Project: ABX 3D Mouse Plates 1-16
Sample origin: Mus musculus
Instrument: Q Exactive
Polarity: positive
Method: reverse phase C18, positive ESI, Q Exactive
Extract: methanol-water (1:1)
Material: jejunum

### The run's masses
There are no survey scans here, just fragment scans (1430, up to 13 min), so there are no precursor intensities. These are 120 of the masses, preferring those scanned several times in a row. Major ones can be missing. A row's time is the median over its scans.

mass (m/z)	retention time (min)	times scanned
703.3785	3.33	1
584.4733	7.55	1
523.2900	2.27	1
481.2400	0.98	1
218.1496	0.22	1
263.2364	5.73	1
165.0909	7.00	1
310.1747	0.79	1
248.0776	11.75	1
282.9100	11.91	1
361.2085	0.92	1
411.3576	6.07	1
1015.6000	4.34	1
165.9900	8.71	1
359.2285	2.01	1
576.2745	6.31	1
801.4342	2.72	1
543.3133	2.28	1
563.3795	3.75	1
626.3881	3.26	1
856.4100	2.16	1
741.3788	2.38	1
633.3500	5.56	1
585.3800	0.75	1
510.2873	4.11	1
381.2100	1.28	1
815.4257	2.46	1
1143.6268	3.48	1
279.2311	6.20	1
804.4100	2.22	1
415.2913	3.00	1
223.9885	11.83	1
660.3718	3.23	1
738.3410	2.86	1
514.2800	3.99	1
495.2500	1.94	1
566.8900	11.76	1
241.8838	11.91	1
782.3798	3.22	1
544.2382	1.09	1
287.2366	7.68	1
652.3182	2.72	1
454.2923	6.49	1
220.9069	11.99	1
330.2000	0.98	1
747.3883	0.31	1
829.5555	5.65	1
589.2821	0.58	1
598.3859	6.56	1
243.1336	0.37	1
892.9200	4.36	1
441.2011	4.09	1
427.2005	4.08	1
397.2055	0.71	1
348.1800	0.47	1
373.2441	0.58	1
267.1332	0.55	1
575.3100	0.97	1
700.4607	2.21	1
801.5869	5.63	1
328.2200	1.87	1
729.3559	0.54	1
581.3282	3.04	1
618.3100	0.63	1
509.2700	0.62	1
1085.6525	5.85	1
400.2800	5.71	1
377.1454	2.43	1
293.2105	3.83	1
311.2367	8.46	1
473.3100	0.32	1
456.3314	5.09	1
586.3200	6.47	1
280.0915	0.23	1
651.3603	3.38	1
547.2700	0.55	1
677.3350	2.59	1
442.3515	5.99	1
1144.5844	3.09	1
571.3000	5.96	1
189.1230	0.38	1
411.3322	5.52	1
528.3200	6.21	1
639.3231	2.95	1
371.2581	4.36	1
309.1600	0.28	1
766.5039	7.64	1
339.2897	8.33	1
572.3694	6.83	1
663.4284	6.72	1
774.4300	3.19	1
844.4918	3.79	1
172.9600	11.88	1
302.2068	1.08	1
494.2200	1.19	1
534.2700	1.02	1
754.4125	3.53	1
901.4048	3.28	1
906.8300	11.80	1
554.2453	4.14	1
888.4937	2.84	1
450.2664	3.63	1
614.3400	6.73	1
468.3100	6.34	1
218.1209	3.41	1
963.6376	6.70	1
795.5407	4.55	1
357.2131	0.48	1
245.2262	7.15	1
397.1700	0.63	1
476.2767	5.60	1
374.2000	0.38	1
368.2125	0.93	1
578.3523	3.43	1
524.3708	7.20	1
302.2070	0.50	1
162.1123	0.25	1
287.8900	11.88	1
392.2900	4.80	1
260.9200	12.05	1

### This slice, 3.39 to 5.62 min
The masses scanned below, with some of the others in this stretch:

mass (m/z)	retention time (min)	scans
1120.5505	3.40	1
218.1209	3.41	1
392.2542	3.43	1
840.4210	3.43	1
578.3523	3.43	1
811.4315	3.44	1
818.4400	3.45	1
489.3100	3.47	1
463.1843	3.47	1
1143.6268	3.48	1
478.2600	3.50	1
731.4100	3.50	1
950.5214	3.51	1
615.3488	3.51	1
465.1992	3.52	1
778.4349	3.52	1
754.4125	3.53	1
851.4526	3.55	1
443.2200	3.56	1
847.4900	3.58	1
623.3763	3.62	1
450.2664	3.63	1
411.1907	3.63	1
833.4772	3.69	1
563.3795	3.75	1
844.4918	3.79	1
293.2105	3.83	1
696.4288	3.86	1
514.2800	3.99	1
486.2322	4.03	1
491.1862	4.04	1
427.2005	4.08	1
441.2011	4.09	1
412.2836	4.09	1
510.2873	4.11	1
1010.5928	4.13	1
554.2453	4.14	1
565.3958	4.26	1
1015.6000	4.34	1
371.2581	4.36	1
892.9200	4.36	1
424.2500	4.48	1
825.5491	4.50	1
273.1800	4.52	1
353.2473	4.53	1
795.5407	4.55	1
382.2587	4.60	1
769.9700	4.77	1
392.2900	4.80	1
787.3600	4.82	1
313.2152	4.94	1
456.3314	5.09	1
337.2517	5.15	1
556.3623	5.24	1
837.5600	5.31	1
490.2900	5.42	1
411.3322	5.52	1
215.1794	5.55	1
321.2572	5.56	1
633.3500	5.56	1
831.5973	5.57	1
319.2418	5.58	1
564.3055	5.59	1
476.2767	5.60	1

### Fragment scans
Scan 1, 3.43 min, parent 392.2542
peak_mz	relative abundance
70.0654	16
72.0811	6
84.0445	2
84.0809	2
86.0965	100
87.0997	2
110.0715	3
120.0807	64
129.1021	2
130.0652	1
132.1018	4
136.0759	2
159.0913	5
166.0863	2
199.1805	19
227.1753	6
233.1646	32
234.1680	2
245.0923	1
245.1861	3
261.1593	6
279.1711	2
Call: Ion C21H34N3O4+, likely [M+H]+ of C21H33N3O4; structure open. Confidence 0.96. Likely class: Polypeptides.
Ranked candidates for C21H33N3O4 [M+H]+: Leu-Leu-Phe, CC(C)CC(N)C(=O)NC(CC(C)C)C(=O)NC(Cc1ccccc1)C(=O)O 0.14; Ile-Leu-Phe, CCC(C)C(N)C(=O)NC(CC(C)C)C(=O)NC(Cc1ccccc1)C(=O)O 0.05; Ile-Ile-Phe, CCC(C)C(N)C(=O)NC(C(=O)NC(Cc1ccccc1)C(=O)O)C(C)CC 0.04; Leu-Ile-Phe, CCC(C)C(NC(=O)C(N)CC(C)C)C(=O)NC(Cc1ccccc1)C(=O)O 0.03; none of these 0.74
Fragment ions: 261.1593 = C15H21N2O2+; 233.1646 = C14H21N2O+; 227.1753 = C12H23N2O2+; 199.1805 = C11H23N2O+; 159.0913 = C10H11N2+; 120.0807 = C8H10N+; 86.0965 = C5H12N+; 72.0811 = C4H10N+; 70.0654 = C4H8N+

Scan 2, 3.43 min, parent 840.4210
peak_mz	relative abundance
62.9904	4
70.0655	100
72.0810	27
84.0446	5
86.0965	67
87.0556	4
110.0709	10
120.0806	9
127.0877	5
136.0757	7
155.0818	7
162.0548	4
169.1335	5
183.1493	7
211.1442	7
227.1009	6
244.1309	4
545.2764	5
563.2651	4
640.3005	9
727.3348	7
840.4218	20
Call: By mass alone: 169.1335 C9H17N2O+, 155.0818 C7H11N2O2+, 136.0757 C8H10NO+, 120.0806 C8H10N+, 110.0709 C5H8N3+, 86.0965 C5H12N+, 84.0446 C4H6NO+, 72.0810 C4H10N+, 70.0655 C4H8N+. Commonly read as 86.0965 (leucine or isoleucine immonium), 70.0655 (proline immonium), though other structures fit. No formula scored well. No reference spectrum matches.

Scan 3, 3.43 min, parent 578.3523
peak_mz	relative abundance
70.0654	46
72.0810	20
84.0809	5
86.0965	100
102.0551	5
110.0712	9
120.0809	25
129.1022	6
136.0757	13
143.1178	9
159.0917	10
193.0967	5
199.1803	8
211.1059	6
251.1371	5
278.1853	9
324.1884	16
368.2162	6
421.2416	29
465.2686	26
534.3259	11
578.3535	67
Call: Ion C27H49N5NaO7+, likely [M+Na]+ of C27H49N5O7; structure open. Confidence 0.79.
Fragment ions: 578.3535 = precursor; 534.3259 = C25H45N5NaO6+ loss of C2H4O; 465.2686 = C21H38N4NaO6+; 421.2416 = C19H34N4NaO5+; 368.2162 = C16H31N3NaO5+; 251.1371 = C11H20N2NaO3+; 211.1059 = C8H16N2NaO3+; 199.1803 = C11H23N2O+; 193.0967 = C10H13N2O2+; 159.0917 = C10H11N2+; 143.1178 = C7H15N2O+; 136.0757 = C8H10NO+; 120.0809 = C8H10N+; 110.0712 = C5H8N3+; 102.0551 = C4H8NO2+; 86.0965 = C5H12N+; 84.0809 = C5H10N+; 72.0810 = C4H10N+; 70.0654 = C4H8N+

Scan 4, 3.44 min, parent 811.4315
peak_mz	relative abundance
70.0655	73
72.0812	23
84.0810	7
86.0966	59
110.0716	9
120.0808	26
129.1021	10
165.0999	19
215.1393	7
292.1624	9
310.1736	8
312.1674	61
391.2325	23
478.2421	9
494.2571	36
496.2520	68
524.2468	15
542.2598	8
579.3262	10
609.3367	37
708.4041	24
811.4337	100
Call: Ion C38H60N8NaO10+, likely [M+Na]+ of C38H60N8O10; structure open. This ion alone may not settle the call. Confidence 0.90.
Fragment ions: 811.4337 = precursor; 708.4041 = C35H55N7NaO7+; 310.1736 = C13H25N3NaO4+; 215.1393 = C10H19N2O3+; 165.0999 = C7H14N2NaO+; 120.0808 = C8H10N+; 110.0716 = C5H8N3+; 86.0966 = C5H12N+; 84.0810 = C5H10N+; 72.0812 = C4H10N+; 70.0655 = C4H8N+

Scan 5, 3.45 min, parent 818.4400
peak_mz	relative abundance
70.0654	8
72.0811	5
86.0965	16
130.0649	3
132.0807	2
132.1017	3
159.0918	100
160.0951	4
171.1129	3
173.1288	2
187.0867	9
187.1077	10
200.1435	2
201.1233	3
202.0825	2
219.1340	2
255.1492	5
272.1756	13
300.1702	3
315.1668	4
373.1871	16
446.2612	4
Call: Tentative composition C38H60N9O11+. Confidence 0.53.
Fragment ions: 272.1756 = C16H22N3O+; 255.1492 = C16H19N2O+; 187.1077 = C8H15N2O3+; 187.0867 = C11H11N2O+; 159.0918 = C10H11N2+; 86.0965 = C5H12N+; 72.0811 = C4H10N+; 70.0654 = C4H8N+

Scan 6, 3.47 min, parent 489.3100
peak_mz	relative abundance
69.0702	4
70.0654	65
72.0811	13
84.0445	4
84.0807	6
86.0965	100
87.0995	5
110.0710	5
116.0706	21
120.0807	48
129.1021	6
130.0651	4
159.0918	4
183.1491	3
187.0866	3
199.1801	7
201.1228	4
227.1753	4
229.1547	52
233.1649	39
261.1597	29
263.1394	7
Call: Formula candidates: C31H41N2O3+ 0.52. Top candidate: [M+H]+ of C31H40N2O3. Assuming C31H41N2O3+: fragments: 263.1394 C14H19N2O3+, 261.1597 C15H21N2O2+, 233.1649 C14H21N2O+, 229.1547 C11H21N2O3+, 199.1801 C11H23N2O+, 120.0807 C8H10N+, 116.0706 C5H10NO2+, 86.0965 C5H12N+, 84.0807 C5H10N+, 72.0811 C4H10N+, 70.0654 C4H8N+. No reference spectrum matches.

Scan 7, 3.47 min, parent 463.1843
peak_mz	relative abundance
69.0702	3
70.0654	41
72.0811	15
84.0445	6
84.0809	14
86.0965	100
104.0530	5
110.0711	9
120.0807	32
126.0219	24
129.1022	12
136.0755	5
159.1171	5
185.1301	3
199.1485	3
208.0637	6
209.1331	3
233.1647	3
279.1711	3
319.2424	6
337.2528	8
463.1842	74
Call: Tentatively Diferuloyl putrescine, COc1cc(C=CC(=O)NCCCCNC(=O)C=Cc2ccc(O)c(OC)c2)ccc1O (C24H28N2O6, [M+Na]+). Confidence 0.64.
Ranked candidates for C24H28N2O6 [M+Na]+: Diferuloyl putrescine, COc1cc(C=CC(=O)NCCCCNC(=O)C=Cc2ccc(O)c(OC)c2)ccc1O 0.64; COc1ccc(C=CC(=O)NCCCCNC(=O)C=Cc2ccc(OC)c(O)c2)cc1O 0.05; none of these 0.31
Fragment ions: 463.1842 = precursor; 159.1171 = C12H15+; 136.0755 = C8H10NO+; 120.0807 = C8H10N+; 86.0965 = C5H12N+; 84.0809 = C5H10N+; 84.0445 = C4H6NO+; 72.0811 = C4H10N+; 70.0654 = C4H8N+

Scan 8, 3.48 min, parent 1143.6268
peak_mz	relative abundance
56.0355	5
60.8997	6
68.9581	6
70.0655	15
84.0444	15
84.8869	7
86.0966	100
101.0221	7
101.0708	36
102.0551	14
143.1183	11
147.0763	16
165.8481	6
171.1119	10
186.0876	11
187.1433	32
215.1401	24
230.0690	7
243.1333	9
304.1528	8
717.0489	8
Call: By mass alone: 147.0763 C5H11N2O3+, 143.1183 C7H15N2O+, 102.0551 C4H8NO2+, 101.0708 C4H9N2O+, 86.0966 C5H12N+, 84.0444 C4H6NO+, 70.0655 C4H8N+. Commonly read as 86.0966 (leucine or isoleucine immonium), 84.0444 (glutamate or glutamine fragment), 70.0655 (proline immonium), though other structures fit. No formula scored well. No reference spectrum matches.

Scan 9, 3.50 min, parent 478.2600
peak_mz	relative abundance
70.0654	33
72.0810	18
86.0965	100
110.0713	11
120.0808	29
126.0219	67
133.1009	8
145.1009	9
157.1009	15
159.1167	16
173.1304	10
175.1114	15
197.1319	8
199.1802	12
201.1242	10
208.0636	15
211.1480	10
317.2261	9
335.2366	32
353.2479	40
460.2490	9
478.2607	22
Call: Tentative composition C26H40NO5S+. Confidence 0.86.
Fragment ions: 478.2607 = precursor; 353.2479 = C24H33O2+; 335.2366 = C24H31O+; 317.2261 = C24H29+; 211.1480 = C16H19+; 208.0636 = C7H14NO4S+; 197.1319 = C15H17+; 175.1114 = C12H15O+; 159.1167 = C12H15+; 157.1009 = C12H13+; 145.1009 = C11H13+; 133.1009 = C10H13+; 126.0219 = C2H8NO3S+; 120.0808 = C8H10N+; 86.0965 = C5H12N+; 72.0810 = C4H10N+; 70.0654 = C4H8N+

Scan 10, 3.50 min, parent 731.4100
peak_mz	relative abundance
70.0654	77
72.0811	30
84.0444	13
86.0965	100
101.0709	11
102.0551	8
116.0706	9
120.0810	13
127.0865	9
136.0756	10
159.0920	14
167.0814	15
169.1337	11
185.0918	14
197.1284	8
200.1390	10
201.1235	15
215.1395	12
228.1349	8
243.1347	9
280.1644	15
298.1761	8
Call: By mass alone: 169.1337 C9H17N2O+, 167.0814 C8H11N2O2+, 159.0920 C10H11N2+, 136.0756 C8H10NO+, 127.0865 C6H11N2O+, 120.0810 C8H10N+, 116.0706 C5H10NO2+, 102.0551 C4H8NO2+, 101.0709 C4H9N2O+, 86.0965 C5H12N+, 84.0444 C4H6NO+, 72.0811 C4H10N+, 70.0654 C4H8N+. Commonly read as 86.0965 (leucine or isoleucine immonium), 70.0654 (proline immonium), though other structures fit. No formula scored well. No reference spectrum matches.

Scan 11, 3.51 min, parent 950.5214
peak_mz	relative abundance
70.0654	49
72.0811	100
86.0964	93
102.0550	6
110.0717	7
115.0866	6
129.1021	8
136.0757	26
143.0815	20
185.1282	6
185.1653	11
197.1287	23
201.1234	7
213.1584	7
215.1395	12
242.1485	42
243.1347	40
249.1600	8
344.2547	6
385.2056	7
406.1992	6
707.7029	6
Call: By mass alone: 143.0815 C6H11N2O2+, 136.0757 C8H10NO+, 115.0866 C5H11N2O+, 102.0550 C4H8NO2+, 86.0964 C5H12N+, 72.0811 C4H10N+, 70.0654 C4H8N+. Commonly read as 136.0757 (tyrosine immonium), 86.0964 (leucine or isoleucine immonium), 70.0654 (proline immonium), though other structures fit. No formula scored well. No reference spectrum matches.

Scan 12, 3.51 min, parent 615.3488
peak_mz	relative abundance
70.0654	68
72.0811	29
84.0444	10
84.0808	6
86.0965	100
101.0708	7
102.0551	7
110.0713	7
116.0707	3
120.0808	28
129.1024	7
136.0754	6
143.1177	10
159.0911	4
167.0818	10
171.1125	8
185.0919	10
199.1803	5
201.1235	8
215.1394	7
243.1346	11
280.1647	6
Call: Tentative composition C31H47N6O7+. Confidence 0.53.
Fragment ions: 280.1647 = C14H22N3O3+; 215.1394 = C10H19N2O3+; 201.1235 = C9H17N2O3+; 199.1803 = C11H23N2O+; 185.0919 = C8H13N2O3+; 171.1125 = C8H15N2O2+; 167.0818 = C8H11N2O2+; 143.1177 = C7H15N2O+; 136.0754 = C8H10NO+; 120.0808 = C8H10N+; 110.0713 = C5H8N3+; 102.0551 = C4H8NO2+; 101.0708 = C4H9N2O+; 86.0965 = C5H12N+; 84.0808 = C5H10N+; 84.0444 = C4H6NO+; 72.0811 = C4H10N+; 70.0654 = C4H8N+

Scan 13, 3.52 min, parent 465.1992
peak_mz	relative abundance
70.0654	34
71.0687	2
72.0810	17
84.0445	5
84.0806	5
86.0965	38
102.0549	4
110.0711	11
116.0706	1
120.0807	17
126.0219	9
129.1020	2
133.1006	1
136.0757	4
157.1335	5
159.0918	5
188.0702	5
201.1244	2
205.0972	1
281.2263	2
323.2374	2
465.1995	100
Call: Ion C24H30N2NaO6+, likely [M+Na]+ of C24H30N2O6; structure open. This ion alone may not settle the call. Confidence 0.89.
Fragment ions: 465.1995 = precursor; 281.2263 = C21H29+; 201.1244 = C12H18NaO+; 188.0702 = C11H10NO2+; 159.0918 = C10H11N2+; 157.1335 = C8H17N2O+; 136.0757 = C8H10NO+; 120.0807 = C8H10N+; 102.0549 = C4H8NO2+; 86.0965 = C5H12N+; 84.0806 = C5H10N+; 84.0445 = C4H6NO+; 72.0810 = C4H10N+; 70.0654 = C4H8N+

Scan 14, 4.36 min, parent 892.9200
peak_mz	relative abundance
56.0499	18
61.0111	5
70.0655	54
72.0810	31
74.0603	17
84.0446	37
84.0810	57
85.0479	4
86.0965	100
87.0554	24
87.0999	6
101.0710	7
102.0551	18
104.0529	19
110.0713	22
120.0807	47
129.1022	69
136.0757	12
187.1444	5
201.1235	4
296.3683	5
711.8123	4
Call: By mass alone: 136.0757 C8H10NO+, 120.0807 C8H10N+, 110.0713 C5H8N3+, 102.0551 C4H8NO2+, 101.0710 C4H9N2O+, 87.0554 C3H7N2O+, 86.0965 C5H12N+, 84.0810 C5H10N+, 84.0446 C4H6NO+, 74.0603 C3H8NO+, 72.0810 C4H10N+, 70.0655 C4H8N+, 56.0499 C3H6N+. Commonly read as 120.0807 (phenylalanine immonium), 110.0713 (histidine immonium), 86.0965 (leucine or isoleucine immonium), though other structures fit. No formula scored well. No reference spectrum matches.

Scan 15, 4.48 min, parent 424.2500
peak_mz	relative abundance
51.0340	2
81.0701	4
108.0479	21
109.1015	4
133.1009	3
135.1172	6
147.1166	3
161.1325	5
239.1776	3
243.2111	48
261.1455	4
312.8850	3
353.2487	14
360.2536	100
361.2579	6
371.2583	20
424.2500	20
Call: Ion C23H38NO4S+, likely [M+H]+ of C23H37NO4S; structure open. Confidence 0.73.
Fragment ions: 424.2500 = precursor; 360.2536 = C22H34NO3+ loss of CH4OS; 243.2111 = C18H27+; 161.1325 = C12H17+; 135.1172 = C10H15+; 109.1015 = C8H13+; 108.0479 = C3H10NOS+

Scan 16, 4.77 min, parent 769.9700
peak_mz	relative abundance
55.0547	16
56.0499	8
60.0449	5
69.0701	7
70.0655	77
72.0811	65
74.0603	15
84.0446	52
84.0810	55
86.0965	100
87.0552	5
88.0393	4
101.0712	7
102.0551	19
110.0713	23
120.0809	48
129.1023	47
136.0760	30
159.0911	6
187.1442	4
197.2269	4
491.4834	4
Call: By mass alone: 159.0911 C10H11N2+, 136.0760 C8H10NO+, 120.0809 C8H10N+, 110.0713 C5H8N3+, 102.0551 C4H8NO2+, 101.0712 C4H9N2O+, 87.0552 C3H7N2O+, 86.0965 C5H12N+, 84.0810 C5H10N+, 84.0446 C4H6NO+, 74.0603 C3H8NO+, 72.0811 C4H10N+, 70.0655 C4H8N+, 69.0701 C5H9+, 60.0449 C2H6NO+, 56.0499 C3H6N+, 55.0547 C4H7+. Commonly read as 136.0760 (tyrosine immonium), 120.0809 (phenylalanine immonium), 110.0713 (histidine immonium), though other structures fit. No formula scored well. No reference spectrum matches.

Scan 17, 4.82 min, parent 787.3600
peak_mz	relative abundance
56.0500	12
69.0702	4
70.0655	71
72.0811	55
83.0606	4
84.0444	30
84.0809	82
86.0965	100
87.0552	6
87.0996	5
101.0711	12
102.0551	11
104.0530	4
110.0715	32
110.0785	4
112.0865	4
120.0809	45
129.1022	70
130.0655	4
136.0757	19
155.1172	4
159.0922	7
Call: By mass alone: 159.0922 C10H11N2+, 136.0757 C8H10NO+, 120.0809 C8H10N+, 110.0715 C5H8N3+, 102.0551 C4H8NO2+, 101.0711 C4H9N2O+, 87.0552 C3H7N2O+, 86.0965 C5H12N+, 84.0809 C5H10N+, 84.0444 C4H6NO+, 72.0811 C4H10N+, 70.0655 C4H8N+, 56.0500 C3H6N+. Commonly read as 136.0757 (tyrosine immonium), 120.0809 (phenylalanine immonium), 110.0715 (histidine immonium), though other structures fit. No formula scored well. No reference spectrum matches.

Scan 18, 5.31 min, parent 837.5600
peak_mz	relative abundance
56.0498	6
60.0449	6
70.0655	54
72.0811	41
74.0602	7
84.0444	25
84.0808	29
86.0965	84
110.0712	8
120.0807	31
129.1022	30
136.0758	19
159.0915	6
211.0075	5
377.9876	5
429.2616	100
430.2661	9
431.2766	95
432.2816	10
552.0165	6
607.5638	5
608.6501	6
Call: By mass alone: 159.0915 C10H11N2+, 136.0758 C8H10NO+, 120.0807 C8H10N+, 110.0712 C5H8N3+, 86.0965 C5H12N+, 84.0808 C5H10N+, 84.0444 C4H6NO+, 74.0602 C3H8NO+, 72.0811 C4H10N+, 70.0655 C4H8N+, 60.0449 C2H6NO+, 56.0498 C3H6N+. Commonly read as 136.0758 (tyrosine immonium), 120.0807 (phenylalanine immonium), 86.0965 (leucine or isoleucine immonium), though other structures fit. No formula scored well. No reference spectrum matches.

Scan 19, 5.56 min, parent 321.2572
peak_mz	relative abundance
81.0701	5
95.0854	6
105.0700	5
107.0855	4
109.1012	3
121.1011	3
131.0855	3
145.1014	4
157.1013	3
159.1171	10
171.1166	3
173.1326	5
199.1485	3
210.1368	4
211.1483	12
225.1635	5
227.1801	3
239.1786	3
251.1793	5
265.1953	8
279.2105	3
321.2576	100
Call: Tentative composition C24H33+. This scan alone may not settle the call. Confidence 0.85.
Ranked candidates for C24H36O2 [M+H-2H2O]+: CC12CCC(O)CC1=CC(O)C1C2CCC2(C)C(C3=CCCC3)CCC12 0.26; CC#CC(C)(O)C1CCC2C3CC=C4CC(O)CCC4(C)C3CCC21C 0.05; CC12CCC(C3=CCCC3)CC1=CC(O)C1C2CCC2(C)C(O)CCC12 0.05; C=CCC1(O)CC2C3CC=C4CC(O)CCC4(C)C3CCC2(C)C1=CC 0.03; none of these 0.61
Fragment ions: 321.2576 = precursor; 279.2105 = C21H27+ loss of C3H6; 265.1953 = C20H25+ loss of C4H8; 251.1793 = C19H23+ loss of C5H10; 239.1786 = C18H23+ loss of C6H10; 227.1801 = C17H23+ loss of C7H10; 225.1635 = C17H21+ loss of C7H12; 211.1483 = C16H19+; 199.1485 = C15H19+; 173.1326 = C13H17+; 171.1166 = C13H15+; 159.1171 = C12H15+; 157.1013 = C12H13+; 145.1014 = C11H13+; 131.0855 = C10H11+; 121.1011 = C9H13+; 109.1012 = C8H13+; 107.0855 = C8H11+; 105.0700 = C8H9+; 95.0854 = C7H11+; 81.0701 = C6H9+

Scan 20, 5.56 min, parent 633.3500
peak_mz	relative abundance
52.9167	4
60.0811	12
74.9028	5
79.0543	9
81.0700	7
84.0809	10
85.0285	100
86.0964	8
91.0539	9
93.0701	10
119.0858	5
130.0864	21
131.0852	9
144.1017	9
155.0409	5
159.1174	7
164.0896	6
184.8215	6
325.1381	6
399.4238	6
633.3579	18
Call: By mass alone: 159.1174 C12H15+, 144.1017 C7H14NO2+, 131.0852 C10H11+, 130.0864 C6H12NO2+, 119.0858 C9H11+, 93.0701 C7H9+, 91.0539 C7H7+, 86.0964 C5H12N+, 85.0285 C4H5O2+, 84.0809 C5H10N+, 81.0700 C6H9+, 79.0543 C6H7+, 60.0811 C3H10N+. Commonly read as 85.0285 (the acylcarnitine marker), though other structures fit. No formula scored well. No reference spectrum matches.

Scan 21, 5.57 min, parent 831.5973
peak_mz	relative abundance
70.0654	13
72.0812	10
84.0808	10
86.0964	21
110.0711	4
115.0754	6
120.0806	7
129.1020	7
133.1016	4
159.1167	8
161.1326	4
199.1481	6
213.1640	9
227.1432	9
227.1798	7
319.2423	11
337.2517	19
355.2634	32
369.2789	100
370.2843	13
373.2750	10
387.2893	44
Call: By mass alone: 159.1167 C12H15+, 120.0806 C8H10N+, 115.0754 C6H11O2+, 86.0964 C5H12N+, 84.0808 C5H10N+, 72.0812 C4H10N+, 70.0654 C4H8N+. Commonly read as 86.0964 (leucine or isoleucine immonium), though other structures fit. No formula scored well. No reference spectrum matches.

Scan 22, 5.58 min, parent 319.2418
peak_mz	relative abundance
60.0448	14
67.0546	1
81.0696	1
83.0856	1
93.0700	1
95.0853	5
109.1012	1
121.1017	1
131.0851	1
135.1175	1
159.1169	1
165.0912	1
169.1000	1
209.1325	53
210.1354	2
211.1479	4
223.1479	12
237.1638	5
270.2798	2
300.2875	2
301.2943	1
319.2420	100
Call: Tentative composition C24H31+. The call may need more than this one scan. Confidence 0.55.
Fragment ions: 319.2420 = precursor; 237.1638 = C18H21+ loss of C6H10; 223.1479 = C17H19+ loss of C7H12; 211.1479 = C16H19+; 209.1325 = C16H17+; 95.0853 = C7H11+

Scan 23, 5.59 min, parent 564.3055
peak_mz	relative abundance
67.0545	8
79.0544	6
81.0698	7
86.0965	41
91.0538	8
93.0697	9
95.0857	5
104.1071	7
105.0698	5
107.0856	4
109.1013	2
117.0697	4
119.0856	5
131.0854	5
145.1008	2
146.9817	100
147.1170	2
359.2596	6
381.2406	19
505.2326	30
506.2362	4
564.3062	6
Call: Likely the lipid LPC 20:5 (C28H48NO7P, [M+Na]+). Confidence 0.81.
Fragment ions: 564.3062 = precursor; 505.2326 = C25H39NaO7P+ loss of C3H9N; 359.2596 = C23H35O3+; 146.9817 = C2H5NaO4P+; 131.0854 = C10H11+; 119.0856 = C9H11+; 105.0698 = C8H9+; 104.1071 = C5H14NO+; 95.0857 = C7H11+; 93.0697 = C7H9+; 91.0538 = C7H7+; 86.0965 = C5H12N+; 81.0698 = C6H9+; 79.0544 = C6H7+; 67.0545 = C5H7+

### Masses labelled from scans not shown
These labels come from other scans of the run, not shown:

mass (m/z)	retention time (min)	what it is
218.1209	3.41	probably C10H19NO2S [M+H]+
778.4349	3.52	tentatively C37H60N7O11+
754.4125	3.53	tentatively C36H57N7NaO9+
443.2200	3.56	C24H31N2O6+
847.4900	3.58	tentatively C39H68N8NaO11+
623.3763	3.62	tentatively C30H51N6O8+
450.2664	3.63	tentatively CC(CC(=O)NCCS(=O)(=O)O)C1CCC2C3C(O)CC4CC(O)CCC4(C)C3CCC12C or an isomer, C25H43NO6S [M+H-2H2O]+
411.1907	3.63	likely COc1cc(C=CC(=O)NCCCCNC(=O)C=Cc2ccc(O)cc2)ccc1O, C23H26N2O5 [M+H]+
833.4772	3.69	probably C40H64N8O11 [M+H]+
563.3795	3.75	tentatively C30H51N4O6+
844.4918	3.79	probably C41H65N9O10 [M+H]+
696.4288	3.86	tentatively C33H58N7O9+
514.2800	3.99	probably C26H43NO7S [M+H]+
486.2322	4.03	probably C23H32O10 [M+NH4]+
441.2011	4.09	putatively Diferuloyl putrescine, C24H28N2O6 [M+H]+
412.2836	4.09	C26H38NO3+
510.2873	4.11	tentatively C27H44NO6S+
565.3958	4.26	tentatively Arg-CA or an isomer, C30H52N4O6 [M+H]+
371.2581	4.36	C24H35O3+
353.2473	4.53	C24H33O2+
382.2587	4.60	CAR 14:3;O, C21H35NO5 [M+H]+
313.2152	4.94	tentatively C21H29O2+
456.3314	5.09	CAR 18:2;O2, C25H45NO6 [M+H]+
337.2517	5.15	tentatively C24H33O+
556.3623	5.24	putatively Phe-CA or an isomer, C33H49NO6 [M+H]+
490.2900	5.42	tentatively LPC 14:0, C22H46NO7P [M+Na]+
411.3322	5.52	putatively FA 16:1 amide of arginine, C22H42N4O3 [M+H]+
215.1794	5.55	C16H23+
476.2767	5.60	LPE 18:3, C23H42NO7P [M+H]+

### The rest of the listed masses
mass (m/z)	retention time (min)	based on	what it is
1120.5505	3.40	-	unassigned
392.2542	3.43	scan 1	probably C21H33N3O4 [M+H]+
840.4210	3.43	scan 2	unassigned
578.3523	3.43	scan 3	probably C27H49N5O7 [M+Na]+
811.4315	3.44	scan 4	probably C38H60N8O10 [M+Na]+
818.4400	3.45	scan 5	tentatively C38H60N9O11+
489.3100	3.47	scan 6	unassigned
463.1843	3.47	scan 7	tentatively Diferuloyl putrescine, C24H28N2O6 [M+Na]+
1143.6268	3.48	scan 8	unassigned
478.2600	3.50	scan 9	tentatively C26H40NO5S+
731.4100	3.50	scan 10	unassigned
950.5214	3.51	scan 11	unassigned
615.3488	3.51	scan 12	tentatively C31H47N6O7+
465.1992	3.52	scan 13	probably C24H30N2O6 [M+Na]+
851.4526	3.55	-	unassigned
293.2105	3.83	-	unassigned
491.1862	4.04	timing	probably [M+Na]+ of the molecule that gives 486.2322 (C23H32O10)
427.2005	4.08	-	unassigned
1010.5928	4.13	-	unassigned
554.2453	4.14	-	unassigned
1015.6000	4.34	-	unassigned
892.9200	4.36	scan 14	unassigned
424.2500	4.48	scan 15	probably C23H37NO4S [M+H]+
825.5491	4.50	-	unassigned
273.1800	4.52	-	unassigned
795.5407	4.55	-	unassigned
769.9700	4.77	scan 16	unassigned
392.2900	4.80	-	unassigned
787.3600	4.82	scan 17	unassigned
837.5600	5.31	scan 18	unassigned
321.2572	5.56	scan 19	tentatively C24H33+
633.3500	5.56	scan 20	unassigned
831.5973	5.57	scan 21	unassigned
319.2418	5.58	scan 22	tentatively C24H31+
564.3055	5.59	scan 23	likely LPC 20:5, C28H48NO7P [M+Na]+

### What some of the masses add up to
- At 4.03 min, 2 masses probably come from one molecule, C23H32O10: 486.2322 [M+NH4]+ and 491.1862 [M+Na]+.